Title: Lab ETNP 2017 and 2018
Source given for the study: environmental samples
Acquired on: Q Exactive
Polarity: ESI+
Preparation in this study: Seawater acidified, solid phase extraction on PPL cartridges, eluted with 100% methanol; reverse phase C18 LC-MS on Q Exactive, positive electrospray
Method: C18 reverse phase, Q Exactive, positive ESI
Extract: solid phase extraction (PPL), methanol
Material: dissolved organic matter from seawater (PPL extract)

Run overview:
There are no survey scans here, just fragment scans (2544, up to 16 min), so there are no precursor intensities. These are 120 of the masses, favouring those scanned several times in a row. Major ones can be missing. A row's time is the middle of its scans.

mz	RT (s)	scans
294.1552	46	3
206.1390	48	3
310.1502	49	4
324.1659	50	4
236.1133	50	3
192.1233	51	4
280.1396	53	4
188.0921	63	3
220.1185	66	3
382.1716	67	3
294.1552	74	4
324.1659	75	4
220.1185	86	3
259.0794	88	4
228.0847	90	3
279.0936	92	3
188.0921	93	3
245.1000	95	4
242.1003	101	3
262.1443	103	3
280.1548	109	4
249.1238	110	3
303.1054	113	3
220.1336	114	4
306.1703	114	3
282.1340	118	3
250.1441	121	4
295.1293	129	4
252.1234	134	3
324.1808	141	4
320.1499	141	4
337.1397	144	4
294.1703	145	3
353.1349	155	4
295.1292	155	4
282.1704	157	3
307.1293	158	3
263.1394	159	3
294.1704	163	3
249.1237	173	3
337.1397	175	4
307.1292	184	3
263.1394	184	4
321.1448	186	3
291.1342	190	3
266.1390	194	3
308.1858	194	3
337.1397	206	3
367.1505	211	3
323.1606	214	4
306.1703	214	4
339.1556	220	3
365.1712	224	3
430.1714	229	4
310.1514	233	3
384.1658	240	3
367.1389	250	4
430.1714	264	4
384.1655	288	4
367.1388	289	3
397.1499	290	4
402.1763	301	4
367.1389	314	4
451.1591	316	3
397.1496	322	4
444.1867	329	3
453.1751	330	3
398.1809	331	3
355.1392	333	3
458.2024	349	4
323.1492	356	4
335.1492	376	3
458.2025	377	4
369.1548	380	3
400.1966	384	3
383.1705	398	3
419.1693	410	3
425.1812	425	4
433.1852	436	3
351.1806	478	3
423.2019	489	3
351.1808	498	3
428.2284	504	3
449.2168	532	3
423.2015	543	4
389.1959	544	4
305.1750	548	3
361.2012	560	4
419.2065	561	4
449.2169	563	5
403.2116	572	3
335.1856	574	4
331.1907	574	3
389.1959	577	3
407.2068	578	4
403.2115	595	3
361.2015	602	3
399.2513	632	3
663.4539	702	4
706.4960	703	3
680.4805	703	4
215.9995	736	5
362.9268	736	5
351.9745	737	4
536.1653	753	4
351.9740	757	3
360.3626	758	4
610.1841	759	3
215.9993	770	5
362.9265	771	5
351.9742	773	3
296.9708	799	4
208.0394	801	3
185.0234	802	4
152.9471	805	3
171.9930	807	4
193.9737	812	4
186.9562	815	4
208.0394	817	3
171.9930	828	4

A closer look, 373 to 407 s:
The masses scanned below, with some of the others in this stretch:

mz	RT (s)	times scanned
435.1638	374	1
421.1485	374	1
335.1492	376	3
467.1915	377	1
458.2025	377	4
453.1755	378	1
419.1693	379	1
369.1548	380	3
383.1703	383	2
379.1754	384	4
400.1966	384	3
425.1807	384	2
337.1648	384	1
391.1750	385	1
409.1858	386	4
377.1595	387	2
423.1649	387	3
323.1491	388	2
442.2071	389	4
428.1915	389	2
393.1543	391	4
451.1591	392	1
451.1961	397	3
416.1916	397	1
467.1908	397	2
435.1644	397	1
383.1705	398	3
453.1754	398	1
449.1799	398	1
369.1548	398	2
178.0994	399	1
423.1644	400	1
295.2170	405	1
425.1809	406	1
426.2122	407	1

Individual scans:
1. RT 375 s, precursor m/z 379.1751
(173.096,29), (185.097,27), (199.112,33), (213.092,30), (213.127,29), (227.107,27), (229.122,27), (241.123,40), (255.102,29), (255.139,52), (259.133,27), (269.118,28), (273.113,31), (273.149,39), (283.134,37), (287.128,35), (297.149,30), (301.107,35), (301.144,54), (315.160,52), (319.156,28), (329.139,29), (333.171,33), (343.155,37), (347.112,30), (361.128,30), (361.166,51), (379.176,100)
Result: Likely formula C20H26O7 ([M+H]+, ion C20H27O7+).
Peak assignments: 173.096: C12H13O+; 185.097: C13H13O+ (loss of C7H14O6); 199.112: C14H15O+ (loss of C6H12O6); 213.092: C14H13O2+ (loss of C6H14O5); 213.127: C15H17O+ (loss of C5H10O6); 227.107: C15H15O2+ (loss of C5H12O5); 229.122: C15H17O2+ (loss of C5H10O5); 241.123: C16H17O2+ (loss of C4H10O5); 255.139: C17H19O2+ (loss of C3H8O5); 259.133: C16H19O3+ (loss of C4H8O4); 269.118: C17H17O3+; 273.113: C16H17O4+ (loss of C4H10O3); 273.149: C17H21O3+ (loss of C3H6O4); 283.134: C18H19O3+; 287.128: C17H19O4+ (loss of C3H8O3); 297.149: C19H21O3+; 301.107: C17H17O5+; 301.144: C18H21O4+ (loss of C2H6O3); 315.160: C19H23O4+ (loss of CH2O2 + H2O); 329.139: C19H21O5+; 333.171: C19H25O5+ (loss of CH2O2); 343.155: C20H23O5+ (loss of 2 H2O); 361.166: C20H25O6+ (loss of H2O); 379.176: C20H27O7+ (precursor)

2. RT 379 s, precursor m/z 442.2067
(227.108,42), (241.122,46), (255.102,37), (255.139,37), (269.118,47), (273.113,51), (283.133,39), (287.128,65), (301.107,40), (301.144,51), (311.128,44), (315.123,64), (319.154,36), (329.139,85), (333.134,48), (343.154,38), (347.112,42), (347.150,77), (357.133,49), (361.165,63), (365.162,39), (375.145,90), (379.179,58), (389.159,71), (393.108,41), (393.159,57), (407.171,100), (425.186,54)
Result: Likely formula C21H28O9 ([M+NH4]+, ion C21H32NO9+).
Peak assignments: 227.108: C15H15O2+; 241.122: C16H17O2+; 283.133: C18H19O3+; 301.144: C18H21O4+; 311.128: C19H19O4+; 315.123: C18H19O5+; 319.154: C18H23O5+ (loss of C3H9NO4); 329.139: C19H21O5+; 333.134: C18H21O6+; 343.154: C20H23O5+; 347.112: C18H19O7+; 347.150: C19H23O6+; 357.133: C20H21O6+; 361.165: C20H25O6+; 375.145: C20H23O7+; 389.159: C21H25O7+ (loss of 2 H2O + NH3); 407.171: C21H27O8+ (loss of H2O + NH3)

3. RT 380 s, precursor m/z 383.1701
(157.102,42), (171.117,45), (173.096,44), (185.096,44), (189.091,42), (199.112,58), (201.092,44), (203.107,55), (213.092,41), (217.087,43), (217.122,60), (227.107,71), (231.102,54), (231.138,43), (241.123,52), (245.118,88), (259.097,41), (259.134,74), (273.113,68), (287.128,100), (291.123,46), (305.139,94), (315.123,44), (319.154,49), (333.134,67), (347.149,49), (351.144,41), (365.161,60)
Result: The ion is C19H27O8+.
Peak assignments: 157.102: C12H13+; 171.117: C13H15+; 173.096: C12H13O+; 185.096: C13H13O+ (loss of C6H14O7); 189.091: C12H13O2+ (loss of C7H14O6); 199.112: C14H15O+ (loss of C5H12O7); 201.092: C13H13O2+ (loss of C6H14O6); 203.107: C13H15O2+ (loss of C6H12O6); 217.087: C13H13O3+ (loss of C6H14O5); 217.122: C14H17O2+ (loss of C5H10O6); 231.102: C14H15O3+ (loss of C5H12O5); 231.138: C15H19O2+ (loss of C4H8O6); 241.123: C16H17O2+; 245.118: C15H17O3+ (loss of C4H10O5); 259.134: C16H19O3+ (loss of C3H8O5); 273.113: C16H17O4+; 287.128: C17H19O4+; 291.123: C16H19O5+ (loss of C3H8O3); 305.139: C17H21O5+ (loss of C2H6O3); 315.123: C18H19O5+; 319.154: C18H23O5+ (loss of CH2O2 + H2O); 333.134: C18H21O6+; 347.149: C19H23O6+ (loss of 2 H2O); 351.144: C18H23O7+ (loss of CH4O); 365.161: C19H25O7+ (loss of H2O)

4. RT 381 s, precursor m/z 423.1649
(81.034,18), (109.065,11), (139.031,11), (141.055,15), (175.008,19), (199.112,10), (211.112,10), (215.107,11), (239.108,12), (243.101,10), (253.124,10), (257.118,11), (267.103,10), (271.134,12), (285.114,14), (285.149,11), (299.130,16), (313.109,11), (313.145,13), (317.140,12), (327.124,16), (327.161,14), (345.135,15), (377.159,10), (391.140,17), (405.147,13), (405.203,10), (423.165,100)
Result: Likely formula C21H26O9 ([M+H]+, ion C21H27O9+).
Peak assignments: 81.034: C5H5O+; 109.065: C7H9O+; 141.055: C7H9O3+; 199.112: C14H15O+; 211.112: C15H15O+; 215.107: C14H15O2+; 239.108: C16H15O2+ (loss of C5H12O7); 243.101: C15H15O3+ (loss of C6H12O6); 257.118: C16H17O3+ (loss of C5H10O6); 271.134: C17H19O3+ (loss of C4H8O6); 285.149: C18H21O3+ (loss of C3H6O6); 313.109: C18H17O5+; 313.145: C19H21O4+ (loss of C2H6O5); 317.140: C18H21O5+ (loss of C3H6O4); 327.124: C19H19O5+; 327.161: C20H23O4+ (loss of CH4O5); 345.135: C19H21O6+ (loss of C2H6O3); 377.159: C20H25O7+ (loss of CH2O2); 391.140: C20H23O8+ (loss of CH4O); 423.165: C21H27O9+ (precursor)

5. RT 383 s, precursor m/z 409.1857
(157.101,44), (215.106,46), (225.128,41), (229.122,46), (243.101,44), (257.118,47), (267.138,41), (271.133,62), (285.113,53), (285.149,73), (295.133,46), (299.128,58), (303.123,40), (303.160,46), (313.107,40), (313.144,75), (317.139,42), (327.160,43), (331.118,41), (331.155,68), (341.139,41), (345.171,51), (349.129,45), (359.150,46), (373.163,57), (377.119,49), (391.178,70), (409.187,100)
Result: Likely formula C21H28O8 ([M+H]+, ion C21H29O8+).
Peak assignments: 157.101: C12H13+; 215.106: C14H15O2+ (loss of C7H14O6); 225.128: C16H17O+ (loss of C5H12O7); 229.122: C15H17O2+ (loss of C6H12O6); 243.101: C15H15O3+ (loss of C6H14O5); 257.118: C16H17O3+ (loss of C5H12O5); 267.138: C18H19O2+; 271.133: C17H19O3+ (loss of C4H10O5); 285.149: C18H21O3+ (loss of C3H8O5); 295.133: C19H19O3+; 299.128: C18H19O4+; 303.123: C17H19O5+ (loss of C4H10O3); 303.160: C18H23O4+ (loss of C3H6O4); 313.107: C18H17O5+; 313.144: C19H21O4+; 317.139: C18H21O5+ (loss of C3H8O3); 327.160: C20H23O4+; 331.118: C18H19O6+; 331.155: C19H23O5+ (loss of C2H6O3); 341.139: C20H21O5+; 345.171: C20H25O5+ (loss of CH2O2 + H2O); 349.129: C18H21O7+ (loss of C3H8O); 359.150: C20H23O6+; 409.187: C21H29O8+ (precursor)

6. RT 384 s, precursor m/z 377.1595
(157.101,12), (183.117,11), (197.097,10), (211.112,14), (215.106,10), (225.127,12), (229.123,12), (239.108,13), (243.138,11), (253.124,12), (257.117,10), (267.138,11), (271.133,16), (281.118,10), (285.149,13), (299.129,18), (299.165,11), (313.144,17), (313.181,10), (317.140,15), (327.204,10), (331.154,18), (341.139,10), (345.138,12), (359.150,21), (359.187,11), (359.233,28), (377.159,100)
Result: The ion is C20H25O7+.
Peak assignments: 157.101: C12H13+; 183.117: C14H15+ (loss of C6H10O7); 197.097: C14H13O+ (loss of C6H12O6); 211.112: C15H15O+ (loss of C5H10O6); 215.106: C14H15O2+ (loss of C6H10O5); 225.127: C16H17O+ (loss of C4H8O6); 229.123: C15H17O2+ (loss of C5H8O5); 239.108: C16H15O2+ (loss of C4H10O5); 243.138: C16H19O2+ (loss of C4H6O5); 253.124: C17H17O2+ (loss of C3H8O5); 267.138: C18H19O2+ (loss of C2H6O5); 271.133: C17H19O3+ (loss of C3H6O4); 281.118: C18H17O3+; 285.149: C18H21O3+ (loss of C2H4O4); 299.129: C18H19O4+ (loss of C2H6O3); 299.165: C19H23O3+ (loss of CH2O4); 313.144: C19H21O4+ (loss of CH2O2 + H2O); 317.140: C18H21O5+ (loss of C2H4O2); 331.154: C19H23O5+ (loss of CH2O2); 341.139: C20H21O5+ (loss of 2 H2O); 359.150: C20H23O6+ (loss of H2O); 377.159: C20H25O7+ (precursor)

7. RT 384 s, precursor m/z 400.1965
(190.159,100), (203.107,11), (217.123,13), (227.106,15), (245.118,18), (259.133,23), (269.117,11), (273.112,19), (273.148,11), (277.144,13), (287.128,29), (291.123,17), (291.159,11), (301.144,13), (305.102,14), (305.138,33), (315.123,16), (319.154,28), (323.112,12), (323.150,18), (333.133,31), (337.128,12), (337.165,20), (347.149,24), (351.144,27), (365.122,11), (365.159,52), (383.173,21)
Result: The ion is C19H30NO8+.
Peak assignments: 190.159: C13H20N+; 203.107: C13H15O2+ (loss of C6H15NO6); 217.123: C14H17O2+ (loss of C5H13NO6); 259.133: C16H19O3+; 269.117: C17H17O3+; 273.112: C16H17O4+; 273.148: C17H21O3+; 277.144: C16H21O4+ (loss of C3H9NO4); 287.128: C17H19O4+; 291.123: C16H19O5+; 291.159: C17H23O4+ (loss of C2H7NO4); 301.144: C18H21O4+; 305.102: C16H17O6+; 305.138: C17H21O5+; 315.123: C18H19O5+; 319.154: C18H23O5+; 323.112: C16H19O7+; 323.150: C17H23O6+ (loss of C2H7NO2); 333.133: C18H21O6+; 337.128: C17H21O7+; 337.165: C18H25O6+ (loss of CH5NO2); 347.149: C19H23O6+ (loss of 2 H2O + NH3); 351.144: C18H23O7+; 365.159: C19H25O7+ (loss of H2O + NH3)

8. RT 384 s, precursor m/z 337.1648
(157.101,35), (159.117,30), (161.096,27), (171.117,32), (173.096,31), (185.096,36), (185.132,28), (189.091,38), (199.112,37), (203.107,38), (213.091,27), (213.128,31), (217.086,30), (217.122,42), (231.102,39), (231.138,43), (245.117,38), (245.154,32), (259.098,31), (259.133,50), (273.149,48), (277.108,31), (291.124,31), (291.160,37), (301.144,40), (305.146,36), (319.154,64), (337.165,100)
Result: The ion is C18H25O6+.
Peak assignments: 157.101: C12H13+ (loss of C6H12O6); 159.117: C12H15+ (loss of C6H10O6); 161.096: C11H13O+ (loss of C7H12O5); 171.117: C13H15+ (loss of C5H10O6); 173.096: C12H13O+ (loss of C6H12O5); 185.096: C13H13O+ (loss of C5H12O5); 185.132: C14H17+ (loss of C4H8O6); 189.091: C12H13O2+ (loss of C6H12O4); 199.112: C14H15O+ (loss of C4H10O5); 203.107: C13H15O2+ (loss of C5H10O4); 213.128: C15H17O+ (loss of C3H8O5); 217.086: C13H13O3+ (loss of C5H12O3); 217.122: C14H17O2+ (loss of C4H8O4); 231.102: C14H15O3+ (loss of C4H10O3); 231.138: C15H19O2+ (loss of C3H6O4); 245.117: C15H17O3+ (loss of C3H8O3); 245.154: C16H21O2+ (loss of C2H4O4); 259.098: C15H15O4+; 259.133: C16H19O3+ (loss of C2H6O3); 273.149: C17H21O3+ (loss of CH2O2 + H2O); 277.108: C15H17O5+ (loss of C3H8O); 291.124: C16H19O5+ (loss of C2H6O); 291.160: C17H23O4+ (loss of CH2O2); 301.144: C18H21O4+ (loss of 2 H2O); 319.154: C18H23O5+ (loss of H2O); 337.165: C18H25O6+ (precursor)

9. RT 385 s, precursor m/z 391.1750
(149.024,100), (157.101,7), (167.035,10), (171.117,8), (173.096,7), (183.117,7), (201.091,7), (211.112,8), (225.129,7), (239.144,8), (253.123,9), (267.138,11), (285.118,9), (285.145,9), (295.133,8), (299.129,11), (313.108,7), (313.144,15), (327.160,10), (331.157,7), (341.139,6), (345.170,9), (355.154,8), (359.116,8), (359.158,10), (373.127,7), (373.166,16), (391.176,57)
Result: The ion is C21H27O7+.
Peak assignments: 149.024: C8H5O3+; 157.101: C12H13+; 167.035: C8H7O4+; 171.117: C13H15+; 173.096: C12H13O+; 183.117: C14H15+; 201.091: C13H13O2+ (loss of C8H14O5); 211.112: C15H15O+ (loss of C6H12O6); 225.129: C16H17O+ (loss of C5H10O6); 239.144: C17H19O+ (loss of C4H8O6); 253.123: C17H17O2+ (loss of C4H10O5); 267.138: C18H19O2+ (loss of C3H8O5); 295.133: C19H19O3+; 299.129: C18H19O4+ (loss of C3H8O3); 313.108: C18H17O5+; 313.144: C19H21O4+ (loss of C2H6O3); 327.160: C20H23O4+ (loss of CH2O2 + H2O); 341.139: C20H21O5+; 345.170: C20H25O5+ (loss of CH2O2); 355.154: C21H23O5+ (loss of 2 H2O); 373.166: C21H25O6+ (loss of H2O); 391.176: C21H27O7+ (precursor)

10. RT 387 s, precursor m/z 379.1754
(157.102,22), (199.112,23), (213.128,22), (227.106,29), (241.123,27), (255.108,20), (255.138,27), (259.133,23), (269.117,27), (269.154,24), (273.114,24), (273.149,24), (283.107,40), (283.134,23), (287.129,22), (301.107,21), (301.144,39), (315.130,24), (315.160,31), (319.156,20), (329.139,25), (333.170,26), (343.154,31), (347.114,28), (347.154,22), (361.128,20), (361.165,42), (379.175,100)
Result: Likely formula C20H26O7 ([M+H]+, ion C20H27O7+).
Peak assignments: 157.102: C12H13+; 199.112: C14H15O+ (loss of C6H12O6); 213.128: C15H17O+ (loss of C5H10O6); 227.106: C15H15O2+ (loss of C5H12O5); 241.123: C16H17O2+ (loss of C4H10O5); 255.138: C17H19O2+ (loss of C3H8O5); 259.133: C16H19O3+ (loss of C4H8O4); 269.117: C17H17O3+; 269.154: C18H21O2+ (loss of C2H6O5); 273.114: C16H17O4+ (loss of C4H10O3); 273.149: C17H21O3+ (loss of C3H6O4); 283.134: C18H19O3+; 287.129: C17H19O4+ (loss of C3H8O3); 301.107: C17H17O5+; 301.144: C18H21O4+ (loss of C2H6O3); 315.160: C19H23O4+ (loss of CH2O2 + H2O); 319.156: C18H23O5+ (loss of C2H4O2); 329.139: C19H21O5+; 333.170: C19H25O5+ (loss of CH2O2); 343.154: C20H23O5+ (loss of 2 H2O); 361.165: C20H25O6+ (loss of H2O); 379.175: C20H27O7+ (precursor)

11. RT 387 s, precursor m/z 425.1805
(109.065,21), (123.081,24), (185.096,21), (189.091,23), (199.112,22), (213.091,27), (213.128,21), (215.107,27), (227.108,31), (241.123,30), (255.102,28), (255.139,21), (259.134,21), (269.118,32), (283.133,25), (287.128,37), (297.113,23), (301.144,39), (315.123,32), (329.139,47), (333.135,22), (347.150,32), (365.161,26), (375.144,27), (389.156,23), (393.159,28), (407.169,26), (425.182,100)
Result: The ion is C21H29O9+.
Peak assignments: 109.065: C7H9O+; 123.081: C8H11O+; 185.096: C13H13O+; 189.091: C12H13O2+; 199.112: C14H15O+; 213.091: C14H13O2+; 213.128: C15H17O+; 215.107: C14H15O2+; 227.108: C15H15O2+ (loss of C6H14O7); 241.123: C16H17O2+ (loss of C5H12O7); 255.139: C17H19O2+ (loss of C4H10O7); 259.134: C16H19O3+ (loss of C5H10O6); 283.133: C18H19O3+; 287.128: C17H19O4+ (loss of C4H10O5); 297.113: C18H17O4+; 301.144: C18H21O4+ (loss of C3H8O5); 315.123: C18H19O5+; 329.139: C19H21O5+; 333.135: C18H21O6+ (loss of C3H8O3); 347.150: C19H23O6+ (loss of C2H6O3); 365.161: C19H25O7+ (loss of C2H4O2); 375.144: C20H23O7+; 425.182: C21H29O9+ (precursor)

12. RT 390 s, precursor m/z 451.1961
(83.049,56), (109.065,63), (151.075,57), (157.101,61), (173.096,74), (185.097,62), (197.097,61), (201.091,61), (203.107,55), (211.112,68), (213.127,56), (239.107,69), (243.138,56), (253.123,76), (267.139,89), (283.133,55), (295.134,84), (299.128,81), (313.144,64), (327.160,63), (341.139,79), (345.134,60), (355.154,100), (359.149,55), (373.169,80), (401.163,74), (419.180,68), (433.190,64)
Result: Tentative composition C23H31O9+.
Peak assignments: 83.049: C5H7O+; 109.065: C7H9O+; 151.075: C9H11O2+; 157.101: C12H13+; 173.096: C12H13O+; 185.097: C13H13O+; 197.097: C14H13O+; 201.091: C13H13O2+; 203.107: C13H15O2+; 211.112: C15H15O+; 213.127: C15H17O+; 239.107: C16H15O2+; 243.138: C16H19O2+; 253.123: C17H17O2+ (loss of C6H14O7); 267.139: C18H19O2+ (loss of C5H12O7); 283.133: C18H19O3+ (loss of C5H12O6); 299.128: C18H19O4+ (loss of C5H12O5); 313.144: C19H21O4+ (loss of C4H10O5); 327.160: C20H23O4+ (loss of C3H8O5); 341.139: C20H21O5+; 345.134: C19H21O6+ (loss of C4H10O3); 355.154: C21H23O5+; 359.149: C20H23O6+ (loss of C3H8O3)
Chance of each structure for C23H30O9 [M+H]+: COC(=O)C1(C)CCCC2(C)C3(O)C(C)C(=O)OC(c4ccoc4)C3C(OC(C)=O)C12O, p=13%; something else, p=87%

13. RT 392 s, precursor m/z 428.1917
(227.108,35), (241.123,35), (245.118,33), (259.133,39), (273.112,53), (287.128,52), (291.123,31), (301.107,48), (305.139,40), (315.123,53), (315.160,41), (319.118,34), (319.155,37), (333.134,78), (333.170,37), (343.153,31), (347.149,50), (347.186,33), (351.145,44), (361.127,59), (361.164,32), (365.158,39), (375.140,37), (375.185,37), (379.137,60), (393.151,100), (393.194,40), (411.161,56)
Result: Likely formula C20H26O9 ([M+NH4]+, ion C20H30NO9+).
Peak assignments: 227.108: C15H15O2+; 245.118: C15H17O3+ (loss of C5H13NO6); 259.133: C16H19O3+ (loss of C4H11NO6); 287.128: C17H19O4+; 291.123: C16H19O5+ (loss of C4H11NO4); 301.107: C17H17O5+; 305.139: C17H21O5+ (loss of C3H9NO4); 315.123: C18H19O5+; 315.160: C19H23O4+; 319.118: C17H19O6+; 319.155: C18H23O5+ (loss of C2H7NO4); 333.134: C18H21O6+; 333.170: C19H25O5+ (loss of CH5NO4); 347.149: C19H23O6+; 351.145: C18H23O7+ (loss of C2H7NO2)

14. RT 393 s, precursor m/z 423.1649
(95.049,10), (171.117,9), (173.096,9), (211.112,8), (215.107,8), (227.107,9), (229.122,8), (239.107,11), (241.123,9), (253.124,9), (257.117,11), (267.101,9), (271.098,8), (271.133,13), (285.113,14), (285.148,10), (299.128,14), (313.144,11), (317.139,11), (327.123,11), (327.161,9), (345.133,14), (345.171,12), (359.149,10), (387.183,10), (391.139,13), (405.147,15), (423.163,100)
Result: Likely formula C21H26O9 ([M+H]+, ion C21H27O9+).
Peak assignments: 95.049: C6H7O+; 171.117: C13H15+; 173.096: C12H13O+; 211.112: C15H15O+; 215.107: C14H15O2+; 227.107: C15H15O2+ (loss of C6H12O7); 229.122: C15H17O2+ (loss of C6H10O7); 239.107: C16H15O2+ (loss of C5H12O7); 241.123: C16H17O2+ (loss of C5H10O7); 253.124: C17H17O2+ (loss of C4H10O7); 257.117: C16H17O3+ (loss of C5H10O6); 271.133: C17H19O3+ (loss of C4H8O6); 285.113: C17H17O4+ (loss of C4H10O5); 285.148: C18H21O3+ (loss of C3H6O6); 299.128: C18H19O4+ (loss of C3H8O5); 313.144: C19H21O4+ (loss of C2H6O5); 317.139: C18H21O5+ (loss of C3H6O4); 327.123: C19H19O5+; 327.161: C20H23O4+ (loss of CH4O5); 345.133: C19H21O6+ (loss of C2H6O3); 345.171: C20H25O5+ (loss of CH2O4); 359.149: C20H23O6+ (loss of CH2O2 + H2O); 391.139: C20H23O8+ (loss of CH4O); 423.163: C21H27O9+ (precursor)

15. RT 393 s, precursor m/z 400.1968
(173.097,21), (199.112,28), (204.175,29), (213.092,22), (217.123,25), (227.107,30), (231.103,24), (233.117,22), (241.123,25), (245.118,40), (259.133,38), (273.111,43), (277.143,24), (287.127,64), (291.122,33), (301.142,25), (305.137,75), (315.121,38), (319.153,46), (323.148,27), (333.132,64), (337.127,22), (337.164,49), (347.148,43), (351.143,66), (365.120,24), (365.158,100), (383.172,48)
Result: The ion is C19H30NO8+.

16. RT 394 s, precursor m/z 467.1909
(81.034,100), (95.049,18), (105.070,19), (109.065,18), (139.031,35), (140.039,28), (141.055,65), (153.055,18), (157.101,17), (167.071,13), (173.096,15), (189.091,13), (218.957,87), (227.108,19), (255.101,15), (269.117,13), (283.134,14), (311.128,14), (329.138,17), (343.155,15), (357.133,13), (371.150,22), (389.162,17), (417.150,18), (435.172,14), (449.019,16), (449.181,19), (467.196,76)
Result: Mass differences fit H2O to 449.181. Fragments with one fitting formula: 157.101 C12H13+, 153.055 C8H9O3+, 141.055 C7H9O3+, 109.065 C7H9O+, 105.070 C8H9+, 95.049 C6H7O+, 81.034 C5H5O+. Formula: undetermined. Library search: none.

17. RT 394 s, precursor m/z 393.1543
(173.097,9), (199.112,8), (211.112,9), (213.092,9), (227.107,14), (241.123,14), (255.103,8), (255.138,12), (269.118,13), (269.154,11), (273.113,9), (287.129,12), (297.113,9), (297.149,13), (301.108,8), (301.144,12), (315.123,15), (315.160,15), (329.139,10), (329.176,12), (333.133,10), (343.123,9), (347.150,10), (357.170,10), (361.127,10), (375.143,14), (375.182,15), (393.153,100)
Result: Likely formula C20H24O8 ([M+H]+, ion C20H25O8+).
Peak assignments: 173.097: C12H13O+; 199.112: C14H15O+ (loss of C6H10O7); 211.112: C15H15O+ (loss of C5H10O7); 213.092: C14H13O2+ (loss of C6H12O6); 227.107: C15H15O2+ (loss of C5H10O6); 241.123: C16H17O2+ (loss of C4H8O6); 255.103: C16H15O3+ (loss of C4H10O5); 255.138: C17H19O2+ (loss of C3H6O6); 269.118: C17H17O3+ (loss of C3H8O5); 269.154: C18H21O2+ (loss of C2H4O6); 273.113: C16H17O4+ (loss of C4H8O4); 287.129: C17H19O4+ (loss of C3H6O4); 297.113: C18H17O4+; 297.149: C19H21O3+ (loss of CH4O5); 301.108: C17H17O5+ (loss of C3H8O3); 301.144: C18H21O4+ (loss of C2H4O4); 315.123: C18H19O5+ (loss of C2H6O3); 315.160: C19H23O4+ (loss of CH2O4); 329.139: C19H21O5+ (loss of CH2O2 + H2O); 333.133: C18H21O6+ (loss of C2H4O2); 347.150: C19H23O6+ (loss of CH2O2); 375.143: C20H23O7+ (loss of H2O); 393.153: C20H25O8+ (precursor)

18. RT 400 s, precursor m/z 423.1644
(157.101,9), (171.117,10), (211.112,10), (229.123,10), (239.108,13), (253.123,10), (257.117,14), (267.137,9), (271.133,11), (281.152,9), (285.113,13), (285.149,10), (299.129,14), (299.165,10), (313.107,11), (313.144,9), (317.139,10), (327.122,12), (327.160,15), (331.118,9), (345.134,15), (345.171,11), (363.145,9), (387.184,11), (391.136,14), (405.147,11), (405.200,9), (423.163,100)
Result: Likely formula C21H26O9 ([M+H]+, ion C21H27O9+).
Peak assignments: 157.101: C12H13+; 171.117: C13H15+; 211.112: C15H15O+; 229.123: C15H17O2+ (loss of C6H10O7); 239.108: C16H15O2+ (loss of C5H12O7); 253.123: C17H17O2+ (loss of C4H10O7); 257.117: C16H17O3+ (loss of C5H10O6); 267.137: C18H19O2+ (loss of C3H8O7); 271.133: C17H19O3+ (loss of C4H8O6); 285.113: C17H17O4+ (loss of C4H10O5); 285.149: C18H21O3+ (loss of C3H6O6); 299.129: C18H19O4+ (loss of C3H8O5); 299.165: C19H23O3+ (loss of C2H4O6); 313.107: C18H17O5+; 313.144: C19H21O4+ (loss of C2H6O5); 317.139: C18H21O5+ (loss of C3H6O4); 327.122: C19H19O5+; 327.160: C20H23O4+ (loss of CH4O5); 331.118: C18H19O6+ (loss of C3H8O3); 345.134: C19H21O6+ (loss of C2H6O3); 345.171: C20H25O5+ (loss of CH2O4); 363.145: C19H23O7+ (loss of C2H4O2); 423.163: C21H27O9+ (precursor)

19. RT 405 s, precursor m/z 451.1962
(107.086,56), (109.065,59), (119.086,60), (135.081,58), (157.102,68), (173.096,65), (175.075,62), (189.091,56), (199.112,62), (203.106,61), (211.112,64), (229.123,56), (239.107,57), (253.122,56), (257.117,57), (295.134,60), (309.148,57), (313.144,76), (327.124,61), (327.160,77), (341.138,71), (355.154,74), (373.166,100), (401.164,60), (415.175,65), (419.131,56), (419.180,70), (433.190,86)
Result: Tentative composition C23H31O9+.
Peak assignments: 107.086: C8H11+; 109.065: C7H9O+; 119.086: C9H11+; 135.081: C9H11O+; 157.102: C12H13+; 173.096: C12H13O+; 175.075: C11H11O2+; 189.091: C12H13O2+; 199.112: C14H15O+; 203.106: C13H15O2+; 211.112: C15H15O+; 229.123: C15H17O2+; 239.107: C16H15O2+; 253.122: C17H17O2+ (loss of C6H14O7); 257.117: C16H17O3+ (loss of C7H14O6); 309.148: C20H21O3+; 313.144: C19H21O4+ (loss of C4H10O5); 327.160: C20H23O4+ (loss of C3H8O5); 341.138: C20H21O5+; 355.154: C21H23O5+; 373.166: C21H25O6+ (loss of C2H6O3); 415.175: C23H27O7+ (loss of 2 H2O)
Chance of each structure for C23H30O9 [M+H]+: COC(=O)C1(C)CCCC2(C)C3(O)C(C)C(=O)OC(c4ccoc4)C3C(OC(C)=O)C12O, p=15%; something else, p=85%

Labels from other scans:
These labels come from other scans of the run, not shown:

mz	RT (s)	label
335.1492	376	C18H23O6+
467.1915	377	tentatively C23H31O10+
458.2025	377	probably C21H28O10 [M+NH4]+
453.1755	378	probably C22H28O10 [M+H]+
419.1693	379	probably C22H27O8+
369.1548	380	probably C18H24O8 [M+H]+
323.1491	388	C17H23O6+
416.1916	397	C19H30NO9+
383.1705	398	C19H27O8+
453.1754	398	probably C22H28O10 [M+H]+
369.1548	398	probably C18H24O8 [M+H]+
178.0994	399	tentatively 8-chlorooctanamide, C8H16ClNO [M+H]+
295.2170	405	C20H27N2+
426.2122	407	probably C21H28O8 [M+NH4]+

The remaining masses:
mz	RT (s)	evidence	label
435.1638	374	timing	probably [M+H-H2O]+ of the molecule that gives 453.1755 (C22H28O10)
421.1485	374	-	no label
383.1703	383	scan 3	C19H27O8+
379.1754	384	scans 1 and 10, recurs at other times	probably C20H26O7 [M+H]+ (perhaps background, or a peak's tail)
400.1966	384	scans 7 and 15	C19H30NO8+
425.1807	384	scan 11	C21H29O9+
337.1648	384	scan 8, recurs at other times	C18H25O6+ (perhaps background, or a peak's tail)
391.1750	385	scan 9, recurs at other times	C21H27O7+ (perhaps background, or a peak's tail)
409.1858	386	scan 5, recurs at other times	probably C21H28O8 [M+H]+ (perhaps background, or a peak's tail)
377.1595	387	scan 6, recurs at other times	C20H25O7+ (perhaps background, or a peak's tail)
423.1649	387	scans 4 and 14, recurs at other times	probably C21H26O9 [M+H]+ (perhaps background, or a peak's tail)
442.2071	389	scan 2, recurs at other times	probably C21H28O9 [M+NH4]+ (perhaps background, or a peak's tail)
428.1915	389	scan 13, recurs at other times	probably C20H26O9 [M+NH4]+ (perhaps background, or a peak's tail)
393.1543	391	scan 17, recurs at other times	probably C20H24O8 [M+H]+ (perhaps background, or a peak's tail)
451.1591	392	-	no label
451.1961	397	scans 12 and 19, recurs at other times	tentatively C23H31O9+ (perhaps background, or a peak's tail)
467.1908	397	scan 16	no label
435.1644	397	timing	probably [M+H-H2O]+ of the molecule that gives 453.1754 (C22H28O10)
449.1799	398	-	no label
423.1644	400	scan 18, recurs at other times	probably C21H26O9 [M+H]+ (perhaps background, or a peak's tail)
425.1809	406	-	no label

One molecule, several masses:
- At 378 s, 2 masses probably come from one molecule, C22H28O10: 453.1755 [M+H]+ and 435.1638 [M+H-H2O]+.
- At 398 s, 2 masses probably come from one molecule, C22H28O10: 453.1754 [M+H]+ and 435.1644 [M+H-H2O]+.